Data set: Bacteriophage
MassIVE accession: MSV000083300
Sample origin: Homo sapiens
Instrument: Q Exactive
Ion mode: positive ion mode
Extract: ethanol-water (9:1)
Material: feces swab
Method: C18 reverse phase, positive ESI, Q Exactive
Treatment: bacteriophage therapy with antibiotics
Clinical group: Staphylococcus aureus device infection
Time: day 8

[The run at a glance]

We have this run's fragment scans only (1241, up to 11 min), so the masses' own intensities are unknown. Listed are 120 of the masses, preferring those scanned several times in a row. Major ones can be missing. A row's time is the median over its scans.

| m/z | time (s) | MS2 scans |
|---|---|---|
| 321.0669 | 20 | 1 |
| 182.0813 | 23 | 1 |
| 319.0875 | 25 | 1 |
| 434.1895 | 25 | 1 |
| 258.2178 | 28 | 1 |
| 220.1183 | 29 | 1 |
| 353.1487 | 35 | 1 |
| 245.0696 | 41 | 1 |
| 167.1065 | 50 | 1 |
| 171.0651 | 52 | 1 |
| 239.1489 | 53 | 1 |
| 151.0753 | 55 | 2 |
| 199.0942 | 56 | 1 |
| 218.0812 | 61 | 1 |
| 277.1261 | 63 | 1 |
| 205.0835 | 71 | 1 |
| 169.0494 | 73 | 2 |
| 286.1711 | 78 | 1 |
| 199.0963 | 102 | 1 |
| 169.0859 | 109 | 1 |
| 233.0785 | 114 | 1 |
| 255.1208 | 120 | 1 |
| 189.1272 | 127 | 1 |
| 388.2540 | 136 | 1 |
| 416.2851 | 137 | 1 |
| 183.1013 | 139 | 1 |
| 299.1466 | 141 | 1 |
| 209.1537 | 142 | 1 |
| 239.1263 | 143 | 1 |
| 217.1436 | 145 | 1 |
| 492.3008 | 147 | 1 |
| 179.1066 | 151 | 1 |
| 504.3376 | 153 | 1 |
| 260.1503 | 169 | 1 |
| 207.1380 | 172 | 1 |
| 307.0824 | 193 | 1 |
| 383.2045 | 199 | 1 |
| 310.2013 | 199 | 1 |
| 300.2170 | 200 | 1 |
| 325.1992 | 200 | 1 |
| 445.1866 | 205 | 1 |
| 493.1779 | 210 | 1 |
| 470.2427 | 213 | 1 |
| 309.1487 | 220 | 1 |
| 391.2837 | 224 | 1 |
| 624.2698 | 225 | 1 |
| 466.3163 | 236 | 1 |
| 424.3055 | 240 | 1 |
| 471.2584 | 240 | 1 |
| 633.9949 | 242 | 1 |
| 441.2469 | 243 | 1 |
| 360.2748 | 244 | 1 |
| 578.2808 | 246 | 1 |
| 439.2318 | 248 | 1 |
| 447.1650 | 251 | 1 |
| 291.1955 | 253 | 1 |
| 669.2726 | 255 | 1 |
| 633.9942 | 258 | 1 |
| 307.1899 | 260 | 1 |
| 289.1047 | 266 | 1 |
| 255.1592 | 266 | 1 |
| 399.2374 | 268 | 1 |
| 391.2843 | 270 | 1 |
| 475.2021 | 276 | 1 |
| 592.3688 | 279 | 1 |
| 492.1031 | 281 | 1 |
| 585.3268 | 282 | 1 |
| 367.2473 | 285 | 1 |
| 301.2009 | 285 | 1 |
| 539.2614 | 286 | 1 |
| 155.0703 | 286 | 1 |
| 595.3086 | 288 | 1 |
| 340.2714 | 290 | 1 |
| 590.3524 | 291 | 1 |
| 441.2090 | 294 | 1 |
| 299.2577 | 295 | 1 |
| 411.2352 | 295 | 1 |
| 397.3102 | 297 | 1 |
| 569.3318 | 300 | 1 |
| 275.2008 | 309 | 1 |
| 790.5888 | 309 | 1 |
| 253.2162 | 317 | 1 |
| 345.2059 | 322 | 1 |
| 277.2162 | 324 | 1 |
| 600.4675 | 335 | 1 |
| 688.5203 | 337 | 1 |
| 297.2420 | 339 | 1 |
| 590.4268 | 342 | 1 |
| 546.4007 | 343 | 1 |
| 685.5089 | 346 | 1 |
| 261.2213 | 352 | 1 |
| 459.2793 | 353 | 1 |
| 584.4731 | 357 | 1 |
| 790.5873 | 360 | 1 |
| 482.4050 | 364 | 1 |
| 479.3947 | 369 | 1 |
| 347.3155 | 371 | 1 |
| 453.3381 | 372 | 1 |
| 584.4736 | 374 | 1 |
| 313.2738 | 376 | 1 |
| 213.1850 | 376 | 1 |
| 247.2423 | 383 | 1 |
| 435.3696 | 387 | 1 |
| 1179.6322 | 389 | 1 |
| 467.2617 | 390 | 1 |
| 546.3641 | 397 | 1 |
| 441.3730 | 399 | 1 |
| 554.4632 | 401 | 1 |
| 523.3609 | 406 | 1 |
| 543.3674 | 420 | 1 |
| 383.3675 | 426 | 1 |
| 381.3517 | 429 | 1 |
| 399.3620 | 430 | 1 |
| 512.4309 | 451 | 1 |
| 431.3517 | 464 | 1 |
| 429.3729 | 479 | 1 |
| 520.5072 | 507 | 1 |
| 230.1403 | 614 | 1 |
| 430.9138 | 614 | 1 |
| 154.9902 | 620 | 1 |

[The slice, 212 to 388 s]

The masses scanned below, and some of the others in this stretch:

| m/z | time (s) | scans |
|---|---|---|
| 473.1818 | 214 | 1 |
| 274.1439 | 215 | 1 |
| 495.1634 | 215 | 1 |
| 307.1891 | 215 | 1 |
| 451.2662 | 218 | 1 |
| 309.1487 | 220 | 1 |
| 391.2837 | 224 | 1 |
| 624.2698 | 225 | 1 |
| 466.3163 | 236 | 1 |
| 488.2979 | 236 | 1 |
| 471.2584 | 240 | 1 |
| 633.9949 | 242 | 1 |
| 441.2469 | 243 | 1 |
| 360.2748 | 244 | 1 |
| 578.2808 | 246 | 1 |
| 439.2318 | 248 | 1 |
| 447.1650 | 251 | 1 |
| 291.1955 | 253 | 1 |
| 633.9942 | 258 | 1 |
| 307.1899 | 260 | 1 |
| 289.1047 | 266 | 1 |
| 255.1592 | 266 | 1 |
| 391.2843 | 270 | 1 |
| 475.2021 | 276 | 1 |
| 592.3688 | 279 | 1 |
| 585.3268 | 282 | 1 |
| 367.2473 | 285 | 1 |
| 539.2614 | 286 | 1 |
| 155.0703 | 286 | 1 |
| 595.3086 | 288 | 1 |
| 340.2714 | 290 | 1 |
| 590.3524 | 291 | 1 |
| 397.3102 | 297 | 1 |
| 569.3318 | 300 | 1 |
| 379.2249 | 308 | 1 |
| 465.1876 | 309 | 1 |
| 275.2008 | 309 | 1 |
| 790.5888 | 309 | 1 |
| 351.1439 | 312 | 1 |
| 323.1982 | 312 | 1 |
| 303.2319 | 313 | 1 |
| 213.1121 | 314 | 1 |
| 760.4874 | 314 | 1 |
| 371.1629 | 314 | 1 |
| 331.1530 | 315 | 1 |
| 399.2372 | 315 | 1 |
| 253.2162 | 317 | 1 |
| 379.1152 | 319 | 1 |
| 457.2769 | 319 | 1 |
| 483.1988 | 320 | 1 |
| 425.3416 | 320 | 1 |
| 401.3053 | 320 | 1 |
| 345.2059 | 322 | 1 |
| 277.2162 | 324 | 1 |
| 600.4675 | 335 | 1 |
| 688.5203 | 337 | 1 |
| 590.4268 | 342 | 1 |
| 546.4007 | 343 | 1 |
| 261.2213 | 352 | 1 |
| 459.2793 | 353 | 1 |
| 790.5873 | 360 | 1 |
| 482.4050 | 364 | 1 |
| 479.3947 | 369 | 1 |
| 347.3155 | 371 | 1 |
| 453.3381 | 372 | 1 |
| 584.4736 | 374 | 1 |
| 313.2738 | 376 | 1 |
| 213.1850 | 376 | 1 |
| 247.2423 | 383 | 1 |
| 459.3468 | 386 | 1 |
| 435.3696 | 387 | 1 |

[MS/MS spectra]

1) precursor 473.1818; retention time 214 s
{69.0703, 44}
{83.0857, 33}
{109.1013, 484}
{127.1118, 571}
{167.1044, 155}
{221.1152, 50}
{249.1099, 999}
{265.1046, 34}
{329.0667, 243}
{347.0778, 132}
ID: Likely formula C20H34O9S ([M+Na]+, ion C20H34NaO9S+).
Structure candidates for C20H34O9S [M+Na]+, most likely first:
1,4-bis(2-acetylhexoxy)-1,4-dioxobutane-2-sulfonic acid, CCCCC(COC(=O)CC(C(=O)OCC(CCCC)C(C)=O)S(=O)(=O)O)C(C)=O 11%
1,4-bis(2-ethylhexanoyloxy)-1,4-dioxobutane-2-sulfonic acid, CCCCC(CC)C(=O)OC(=O)CC(C(=O)OC(=O)C(CC)CCCC)S(=O)(=O)O 6%
CCCCCCCC(=O)OC(=O)CC(C(=O)OC(=O)CCCCCCC)S(=O)(=O)O (in silico) 3%
other 80%
Peaks:
347.0778 = C12H20NaO8S+
329.0667 = C12H18NaO7S+
249.1099 = C12H18NaO4+
221.1152 = C11H18NaO3+
167.1044 = C8H16NaO2+
127.1118 = C8H15O+
109.1013 = C8H13+
69.0703 = C5H9+

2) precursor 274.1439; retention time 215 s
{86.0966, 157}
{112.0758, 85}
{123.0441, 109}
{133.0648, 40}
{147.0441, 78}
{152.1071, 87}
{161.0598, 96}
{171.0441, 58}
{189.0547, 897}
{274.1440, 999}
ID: Tentatively O=C(C=CC=Cc1ccc(O)c(O)c1)N1CCCCC1 (C16H19NO3, [M+H]+). Class: Piperidines.
Structure candidates for C16H19NO3 [M+H]+, most likely first:
O=C(C=CC=Cc1ccc(O)c(O)c1)N1CCCCC1 66%
other 34%
Peaks:
274.1440 = precursor
189.0547 = C11H9O3+ loss of C5H11N
171.0441 = C11H7O2+
161.0598 = C10H9O2+
152.1071 = C9H14NO+
147.0441 = C9H7O2+
133.0648 = C9H9O+
123.0441 = C7H7O2+
112.0758 = C6H10NO+
86.0966 = C5H12N+

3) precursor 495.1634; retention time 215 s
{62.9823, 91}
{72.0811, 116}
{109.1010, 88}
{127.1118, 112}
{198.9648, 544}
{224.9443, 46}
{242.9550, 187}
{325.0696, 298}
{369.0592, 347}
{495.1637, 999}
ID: Comes out with scan 1, and the two masses fit one molecule, C20H34O9S, as [M+Na]+ there and [M+2Na-H]+ here. Without that clue: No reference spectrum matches. Formula: undetermined. By mass alone: 127.1118 C8H15O+, 109.1010 C8H13+, 72.0811 C4H10N+.

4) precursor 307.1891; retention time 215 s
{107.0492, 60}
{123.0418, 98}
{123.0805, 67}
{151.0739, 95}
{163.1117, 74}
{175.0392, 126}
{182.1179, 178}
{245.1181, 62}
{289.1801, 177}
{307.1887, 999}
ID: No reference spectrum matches. Formula: undetermined. By mass alone: 163.1117 C11H15O+, 123.0805 C8H11O+, 107.0492 C7H7O+.

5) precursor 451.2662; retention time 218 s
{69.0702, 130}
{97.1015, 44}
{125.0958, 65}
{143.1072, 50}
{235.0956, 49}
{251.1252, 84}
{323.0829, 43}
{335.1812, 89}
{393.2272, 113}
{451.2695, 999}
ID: Tentative composition C23H40NaO7+. A better scan would help confirm this.
Peaks:
451.2695 = precursor
251.1252 = C12H20NaO4+
143.1072 = C8H15O2+
125.0958 = C8H13O+
97.1015 = C7H13+
69.0702 = C5H9+

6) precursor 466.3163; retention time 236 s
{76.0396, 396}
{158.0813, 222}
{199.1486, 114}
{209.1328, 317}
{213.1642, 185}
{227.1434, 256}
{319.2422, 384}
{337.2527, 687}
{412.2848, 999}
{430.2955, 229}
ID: Neutral formula C26H43NO6 ([M+H]+); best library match glycocholic acid, SMILES CC(CCC(=O)NCC(=O)O)C1CCC2C3C(O)CC4CC(O)CCC4(C)C3CC(O)C12C.
Peaks:
430.2955 = C26H40NO4+ loss of 2 H2O
412.2848 = C26H38NO3+ loss of 3 H2O
337.2527 = C24H33O+
319.2422 = C24H31+
227.1434 = C16H19O+
213.1642 = C16H21+
209.1328 = C16H17+
199.1486 = C15H19+
158.0813 = C7H12NO3+ (piece *C(C)CCC(=O)NCC(=O)O)
76.0396 = C2H6NO2+

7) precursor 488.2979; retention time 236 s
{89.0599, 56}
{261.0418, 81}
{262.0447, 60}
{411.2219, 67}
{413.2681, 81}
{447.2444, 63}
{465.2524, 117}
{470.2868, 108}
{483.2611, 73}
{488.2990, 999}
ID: Appears at about the same time as scan 6, and together they fit one molecule, C26H43NO6, as [M+H]+ there and [M+Na]+ here. The ion is then C26H43NNaO6+.

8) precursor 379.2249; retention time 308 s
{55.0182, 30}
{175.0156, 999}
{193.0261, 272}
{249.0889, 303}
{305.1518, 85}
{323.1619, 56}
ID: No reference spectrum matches. Formula candidates: C18H36O6P+ 0.23.

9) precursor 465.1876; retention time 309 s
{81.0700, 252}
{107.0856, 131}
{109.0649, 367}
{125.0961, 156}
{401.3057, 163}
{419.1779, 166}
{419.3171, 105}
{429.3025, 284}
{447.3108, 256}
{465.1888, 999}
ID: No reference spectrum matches. Formula: undetermined. By mass alone: 125.0961 C8H13O+, 109.0649 C7H9O+, 107.0856 C8H11+, 81.0700 C6H9+.

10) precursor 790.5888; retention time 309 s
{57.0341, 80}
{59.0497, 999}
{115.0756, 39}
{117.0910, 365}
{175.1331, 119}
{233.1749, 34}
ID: Likely CC(O)COC(C)COC(C)COC(C)COC(C)COC(C)COC(C)COC(C)COC(C)COC(C)COC(C)COC(C)COC(C)CO (C39H80O14, [M+NH4]+). Class: Organooxygen compounds.
Structure candidates for C39H80O14 [M+NH4]+, most likely first:
CC(O)COC(C)COC(C)COC(C)COC(C)COC(C)COC(C)COC(C)COC(C)COC(C)COC(C)COC(C)COC(C)CO 77%
other 23%
Peaks:
175.1331 = C9H19O3+
117.0910 = C6H13O2+
59.0497 = C3H7O+
57.0341 = C3H5O+

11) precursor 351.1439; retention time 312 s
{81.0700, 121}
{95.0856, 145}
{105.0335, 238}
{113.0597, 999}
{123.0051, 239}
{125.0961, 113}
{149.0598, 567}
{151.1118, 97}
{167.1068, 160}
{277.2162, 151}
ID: Likely formula C18H22O7 ([M+H]+, ion C18H23O7+).
Structure candidates for C18H22O7 [M+H]+, most likely first:
C=C(C)C(=O)OCCOC(=O)CCOCCOC(=O)c1ccccc1 (in silico) 11%
C=C(C)C(=O)OCCOCCOCCOC(=O)C(=O)c1ccccc1 7%
other 82%
Peaks:
167.1068 = C10H15O2+
151.1118 = C10H15O+
149.0598 = C9H9O2+
125.0961 = C8H13O+
113.0597 = C6H9O2+
105.0335 = C7H5O+
95.0856 = C7H11+
81.0700 = C6H9+

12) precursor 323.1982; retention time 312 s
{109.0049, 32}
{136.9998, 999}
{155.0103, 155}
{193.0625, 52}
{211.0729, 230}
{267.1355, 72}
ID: Likely butyl 3-dibutoxyphosphorylpropanoate, CCCCOC(=O)CCP(=O)(OCCCC)OCCCC (C15H31O5P, [M+H]+). Class: Organic phosphonic acids and derivatives.
Structure candidates for C15H31O5P [M+H]+, most likely first:
butyl 3-dibutoxyphosphorylpropanoate, CCCCOC(=O)CCP(=O)(OCCCC)OCCCC 73%
other 27%
Peaks:
267.1355 = C11H24O5P+ loss of C4H8
211.0729 = C7H16O5P+
193.0625 = C7H14O4P+
155.0103 = C3H8O5P+
136.9998 = C3H6O4P+

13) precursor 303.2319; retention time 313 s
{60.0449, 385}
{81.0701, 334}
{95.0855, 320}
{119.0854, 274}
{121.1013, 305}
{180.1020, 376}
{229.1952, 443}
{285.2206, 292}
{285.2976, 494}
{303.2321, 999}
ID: Composition C20H31O2+; not identified further.
Peaks:
303.2321 = precursor
285.2206 = C20H29O+ loss of H2O
229.1952 = C17H25+ loss of C3H6O2
121.1013 = C9H13+
119.0854 = C9H11+
95.0855 = C7H11+
81.0701 = C6H9+

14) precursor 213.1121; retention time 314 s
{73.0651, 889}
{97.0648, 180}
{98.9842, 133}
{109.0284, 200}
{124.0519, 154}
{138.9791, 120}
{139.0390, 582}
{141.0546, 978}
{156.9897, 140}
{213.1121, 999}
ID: Likely formula C11H16O4 ([M+H]+, ion C11H17O4+).
Peaks:
213.1121 = precursor
141.0546 = C7H9O3+ loss of C4H8O
139.0390 = C7H7O3+ loss of C4H10O
124.0519 = C7H8O2+•
109.0284 = C6H5O2+
97.0648 = C6H9O+
73.0651 = C4H9O+

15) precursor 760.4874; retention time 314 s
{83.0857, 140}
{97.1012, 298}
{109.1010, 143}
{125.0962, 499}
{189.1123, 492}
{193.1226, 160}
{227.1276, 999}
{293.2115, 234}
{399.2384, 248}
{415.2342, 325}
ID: Likely formula C39H66O13 ([M+NH4]+, ion C39H70NO13+).
Peaks:
415.2342 = C21H35O8+
399.2384 = C21H35O7+
293.2115 = C18H29O3+
227.1276 = C12H19O4+
193.1226 = C12H17O2+
189.1123 = C9H17O4+
125.0962 = C8H13O+
109.1010 = C8H13+
97.1012 = C7H13+
83.0857 = C6H11+

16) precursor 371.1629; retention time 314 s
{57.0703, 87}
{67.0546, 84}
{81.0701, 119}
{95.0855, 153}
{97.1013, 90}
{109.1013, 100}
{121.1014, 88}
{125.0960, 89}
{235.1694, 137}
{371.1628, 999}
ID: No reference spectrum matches. Formula: undetermined. By mass alone: 125.0960 C8H13O+, 121.1014 C9H13+, 109.1013 C8H13+, 97.1013 C7H13+, 95.0855 C7H11+, 81.0701 C6H9+, 67.0546 C5H7+, 57.0703 C4H9+.

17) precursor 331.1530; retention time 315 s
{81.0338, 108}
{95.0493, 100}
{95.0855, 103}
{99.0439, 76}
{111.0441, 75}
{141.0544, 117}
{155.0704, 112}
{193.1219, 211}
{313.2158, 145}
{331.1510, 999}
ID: Tentative composition C17H24NaO5+. This spectrum alone may not be enough to confirm it.
Peaks:
331.1510 = precursor
193.1219 = C12H17O2+
155.0704 = C8H11O3+
141.0544 = C7H9O3+
111.0441 = C6H7O2+
99.0439 = C5H7O2+
95.0855 = C7H11+
95.0493 = C6H7O+
81.0338 = C5H5O+

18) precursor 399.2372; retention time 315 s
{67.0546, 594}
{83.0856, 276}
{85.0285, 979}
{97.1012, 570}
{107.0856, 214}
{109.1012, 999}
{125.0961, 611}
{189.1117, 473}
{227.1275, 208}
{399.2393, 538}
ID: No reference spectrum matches. Formula: undetermined. By mass alone: 125.0961 C8H13O+, 109.1012 C8H13+, 107.0856 C8H11+, 97.1012 C7H13+, 85.0285 C4H5O2+, 83.0856 C6H11+, 67.0546 C5H7+.

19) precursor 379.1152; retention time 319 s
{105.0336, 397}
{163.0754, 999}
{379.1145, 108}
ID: Tentative composition C20H20NaO6+. Class: Benzene and substituted derivatives.
Peaks:
379.1145 = precursor
163.0754 = C10H11O2+
105.0336 = C7H5O+

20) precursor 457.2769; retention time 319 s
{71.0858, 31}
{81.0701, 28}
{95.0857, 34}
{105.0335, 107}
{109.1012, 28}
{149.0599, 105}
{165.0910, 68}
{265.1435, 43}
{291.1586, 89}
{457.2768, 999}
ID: Tentatively Bis[2-(2-butoxyethoxy)ethyl] hexandioate, CCCCOCCOCCOC(=O)CCCCC(=O)OCCOCCOCCCC (C22H42O8, [M+Na]+). Another ion of the same compound would help confirm this.
Peaks:
457.2768 = precursor
165.0910 = C10H13O2+
149.0599 = C9H9O2+
109.1012 = C8H13+
105.0335 = C7H5O+
95.0857 = C7H11+
81.0701 = C6H9+
71.0858 = C5H11+

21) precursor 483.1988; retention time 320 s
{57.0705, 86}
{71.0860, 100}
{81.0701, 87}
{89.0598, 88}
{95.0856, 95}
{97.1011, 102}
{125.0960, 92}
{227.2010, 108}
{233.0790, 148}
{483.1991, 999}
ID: Likely formula C25H32O8 ([M+Na]+, ion C25H32NaO8+).
Peaks:
483.1991 = precursor
233.0790 = C11H14NaO4+
227.2010 = C14H27O2+
125.0960 = C8H13O+
97.1011 = C7H13+
95.0856 = C7H11+
89.0598 = C4H9O2+
81.0701 = C6H9+
71.0860 = C5H11+
57.0705 = C4H9+

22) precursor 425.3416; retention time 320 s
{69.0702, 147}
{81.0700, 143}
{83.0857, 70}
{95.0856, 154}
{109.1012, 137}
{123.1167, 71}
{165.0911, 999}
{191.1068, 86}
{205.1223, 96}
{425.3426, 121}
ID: Tentatively alpha-Tocotrienol, CC(C)=CCCC(C)=CCCC(C)=CCCC1(C)CCc2c(C)c(O)c(C)c(C)c2O1 (C29H44O2, [M+H]+).
Structure candidates for C29H44O2 [M+H]+, most likely first:
alpha-Tocotrienol, CC(C)=CCCC(C)=CCCC(C)=CCCC1(C)CCc2c(C)c(O)c(C)c(C)c2O1 67%
C=CC(=C(C)CCC=C(C)CCCC(C)C)C1(C)CCc2c(C)c(O)c(C)c(C)c2O1 3%
other 30%
Peaks:
425.3426 = precursor
205.1223 = C13H17O2+
191.1068 = C12H15O2+
165.0911 = C10H13O2+
123.1167 = C9H15+
109.1012 = C8H13+
95.0856 = C7H11+
83.0857 = C6H11+
81.0700 = C6H9+
69.0702 = C5H9+

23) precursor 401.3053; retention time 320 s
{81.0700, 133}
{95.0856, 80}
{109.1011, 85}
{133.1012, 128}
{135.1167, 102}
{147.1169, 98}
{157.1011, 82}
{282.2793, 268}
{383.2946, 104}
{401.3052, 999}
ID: Composition C26H41O3+; not identified further. Class: Steroids and steroid derivatives.
Structure candidates for C26H40O3 [M+H]+, most likely first:
Inecalcitol, CC(CC#CC(C)(C)O)C1CCC2C(=CC=C3CC(O)CC(O)C3)CCCC21C 10%
CCC(=O)CCC(C)C1CCC2C3C(=O)C=C4CC(O)CCC4(C)C3CCC12C (in silico) 6%
CCC(=O)CCC(C)C1CCC2C3CCC4=CC(=O)CCC4(C)C3(O)CCC12C 5%
other 79%
Peaks:
401.3052 = precursor
383.2946 = C26H39O2+ loss of H2O
157.1011 = C12H13+
147.1169 = C11H15+
135.1167 = C10H15+
133.1012 = C10H13+
109.1011 = C8H13+
95.0856 = C7H11+
81.0700 = C6H9+

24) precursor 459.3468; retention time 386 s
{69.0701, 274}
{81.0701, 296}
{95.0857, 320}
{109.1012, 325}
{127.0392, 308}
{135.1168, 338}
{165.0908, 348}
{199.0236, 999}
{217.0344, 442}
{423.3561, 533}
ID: Tentative composition C29H47O4+. Another ion of the same compound would help confirm this.
Peaks:
165.0908 = C10H13O2+
135.1168 = C10H15+
127.0392 = C6H7O3+
109.1012 = C8H13+
95.0857 = C7H11+
81.0701 = C6H9+
69.0701 = C5H9+

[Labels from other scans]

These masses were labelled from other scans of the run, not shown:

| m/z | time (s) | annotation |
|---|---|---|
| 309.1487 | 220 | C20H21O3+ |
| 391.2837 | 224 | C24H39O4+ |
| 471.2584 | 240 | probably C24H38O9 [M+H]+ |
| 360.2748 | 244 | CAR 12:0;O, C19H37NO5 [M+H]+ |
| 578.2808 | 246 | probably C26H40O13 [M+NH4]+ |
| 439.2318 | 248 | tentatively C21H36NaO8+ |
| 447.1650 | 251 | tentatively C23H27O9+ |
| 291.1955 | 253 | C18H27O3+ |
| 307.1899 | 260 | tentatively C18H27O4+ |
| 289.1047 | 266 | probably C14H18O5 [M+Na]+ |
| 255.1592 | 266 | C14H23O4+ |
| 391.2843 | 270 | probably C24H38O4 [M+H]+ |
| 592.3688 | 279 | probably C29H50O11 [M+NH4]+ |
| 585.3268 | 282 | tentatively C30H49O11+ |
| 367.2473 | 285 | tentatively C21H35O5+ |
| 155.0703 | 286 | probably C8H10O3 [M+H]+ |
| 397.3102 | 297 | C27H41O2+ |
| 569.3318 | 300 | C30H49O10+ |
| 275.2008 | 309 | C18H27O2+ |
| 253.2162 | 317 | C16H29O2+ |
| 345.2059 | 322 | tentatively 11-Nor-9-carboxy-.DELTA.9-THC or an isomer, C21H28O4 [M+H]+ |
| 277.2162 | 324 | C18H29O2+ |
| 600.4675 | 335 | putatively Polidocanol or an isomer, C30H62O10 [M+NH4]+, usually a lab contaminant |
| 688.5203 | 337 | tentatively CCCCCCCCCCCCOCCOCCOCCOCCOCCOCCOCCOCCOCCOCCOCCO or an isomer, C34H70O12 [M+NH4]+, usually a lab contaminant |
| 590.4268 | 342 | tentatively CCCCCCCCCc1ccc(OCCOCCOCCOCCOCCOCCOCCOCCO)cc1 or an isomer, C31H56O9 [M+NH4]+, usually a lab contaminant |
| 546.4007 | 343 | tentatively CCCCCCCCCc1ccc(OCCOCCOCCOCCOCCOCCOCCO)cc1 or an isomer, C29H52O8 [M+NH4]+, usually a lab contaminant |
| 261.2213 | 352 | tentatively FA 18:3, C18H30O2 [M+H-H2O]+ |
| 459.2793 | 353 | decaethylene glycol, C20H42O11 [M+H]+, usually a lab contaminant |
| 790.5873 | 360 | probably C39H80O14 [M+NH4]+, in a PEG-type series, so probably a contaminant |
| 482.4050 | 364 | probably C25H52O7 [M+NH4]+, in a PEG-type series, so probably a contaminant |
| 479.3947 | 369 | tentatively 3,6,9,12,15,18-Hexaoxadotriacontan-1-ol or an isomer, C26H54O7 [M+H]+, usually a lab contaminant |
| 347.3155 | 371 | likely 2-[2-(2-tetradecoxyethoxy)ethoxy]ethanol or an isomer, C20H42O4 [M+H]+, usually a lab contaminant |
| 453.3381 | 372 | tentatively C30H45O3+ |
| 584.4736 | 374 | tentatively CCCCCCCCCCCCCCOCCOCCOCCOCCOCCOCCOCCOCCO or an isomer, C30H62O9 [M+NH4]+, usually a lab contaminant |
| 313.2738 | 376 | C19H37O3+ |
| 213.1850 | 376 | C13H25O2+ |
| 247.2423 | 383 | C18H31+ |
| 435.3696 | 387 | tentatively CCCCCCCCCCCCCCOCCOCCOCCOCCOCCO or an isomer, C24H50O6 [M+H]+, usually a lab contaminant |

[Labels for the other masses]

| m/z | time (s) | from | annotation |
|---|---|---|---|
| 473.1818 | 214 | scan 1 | probably C20H34O9S [M+Na]+ |
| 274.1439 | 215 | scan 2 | tentatively O=C(C=CC=Cc1ccc(O)c(O)c1)N1CCCCC1, C16H19NO3 [M+H]+ |
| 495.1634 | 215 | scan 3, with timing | probably [M+2Na-H]+ of the molecule that gives 473.1818 (C20H34O9S) |
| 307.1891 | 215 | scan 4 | unknown |
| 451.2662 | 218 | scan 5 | tentatively C23H40NaO7+ |
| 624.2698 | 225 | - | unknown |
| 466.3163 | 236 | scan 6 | putatively glycocholic acid, C26H43NO6 [M+H]+ |
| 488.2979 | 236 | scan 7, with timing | probably [M+Na]+ of the molecule that gives 466.3163 (putatively glycocholic acid) |
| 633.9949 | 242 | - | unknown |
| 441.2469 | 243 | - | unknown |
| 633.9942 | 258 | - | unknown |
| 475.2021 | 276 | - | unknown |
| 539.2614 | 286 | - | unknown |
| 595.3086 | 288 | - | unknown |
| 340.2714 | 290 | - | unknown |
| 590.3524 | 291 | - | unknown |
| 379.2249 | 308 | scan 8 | unknown |
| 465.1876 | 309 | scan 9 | unknown |
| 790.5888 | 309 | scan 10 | likely CC(O)COC(C)COC(C)COC(C)COC(C)COC(C)COC(C)COC(C)COC(C)COC(C)COC(C)COC(C)COC(C)CO, C39H80O14 [M+NH4]+, usually a lab contaminant |
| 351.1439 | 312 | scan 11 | probably C18H22O7 [M+H]+ |
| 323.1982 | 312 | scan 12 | likely butyl 3-dibutoxyphosphorylpropanoate, C15H31O5P [M+H]+, usually a lab contaminant |
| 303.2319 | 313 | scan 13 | C20H31O2+ |
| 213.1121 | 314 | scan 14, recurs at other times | probably C11H16O4 [M+H]+ (perhaps background, or a peak's tail) |
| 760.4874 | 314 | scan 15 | probably C39H66O13 [M+NH4]+ |
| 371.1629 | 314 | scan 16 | unknown |
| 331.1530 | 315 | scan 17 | tentatively C17H24NaO5+ |
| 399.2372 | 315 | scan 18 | unknown |
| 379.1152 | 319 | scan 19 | tentatively C20H20NaO6+ |
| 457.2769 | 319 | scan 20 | tentatively Bis[2-(2-butoxyethoxy)ethyl] hexandioate, C22H42O8 [M+Na]+, usually a lab contaminant |
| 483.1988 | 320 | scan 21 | probably C25H32O8 [M+Na]+ |
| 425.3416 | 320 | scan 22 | tentatively alpha-Tocotrienol, C29H44O2 [M+H]+ |
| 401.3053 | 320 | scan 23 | C26H41O3+ |
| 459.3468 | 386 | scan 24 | tentatively C29H47O4+ |

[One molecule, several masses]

- At 214 s, 2 masses probably come from one molecule, C20H34O9S: 473.1818 [M+Na]+ and 495.1634 [M+2Na-H]+.
- At 236 s, 2 masses probably come from one molecule, putatively glycocholic acid (C26H43NO6): 466.3163 [M+H]+ and 488.2979 [M+Na]+.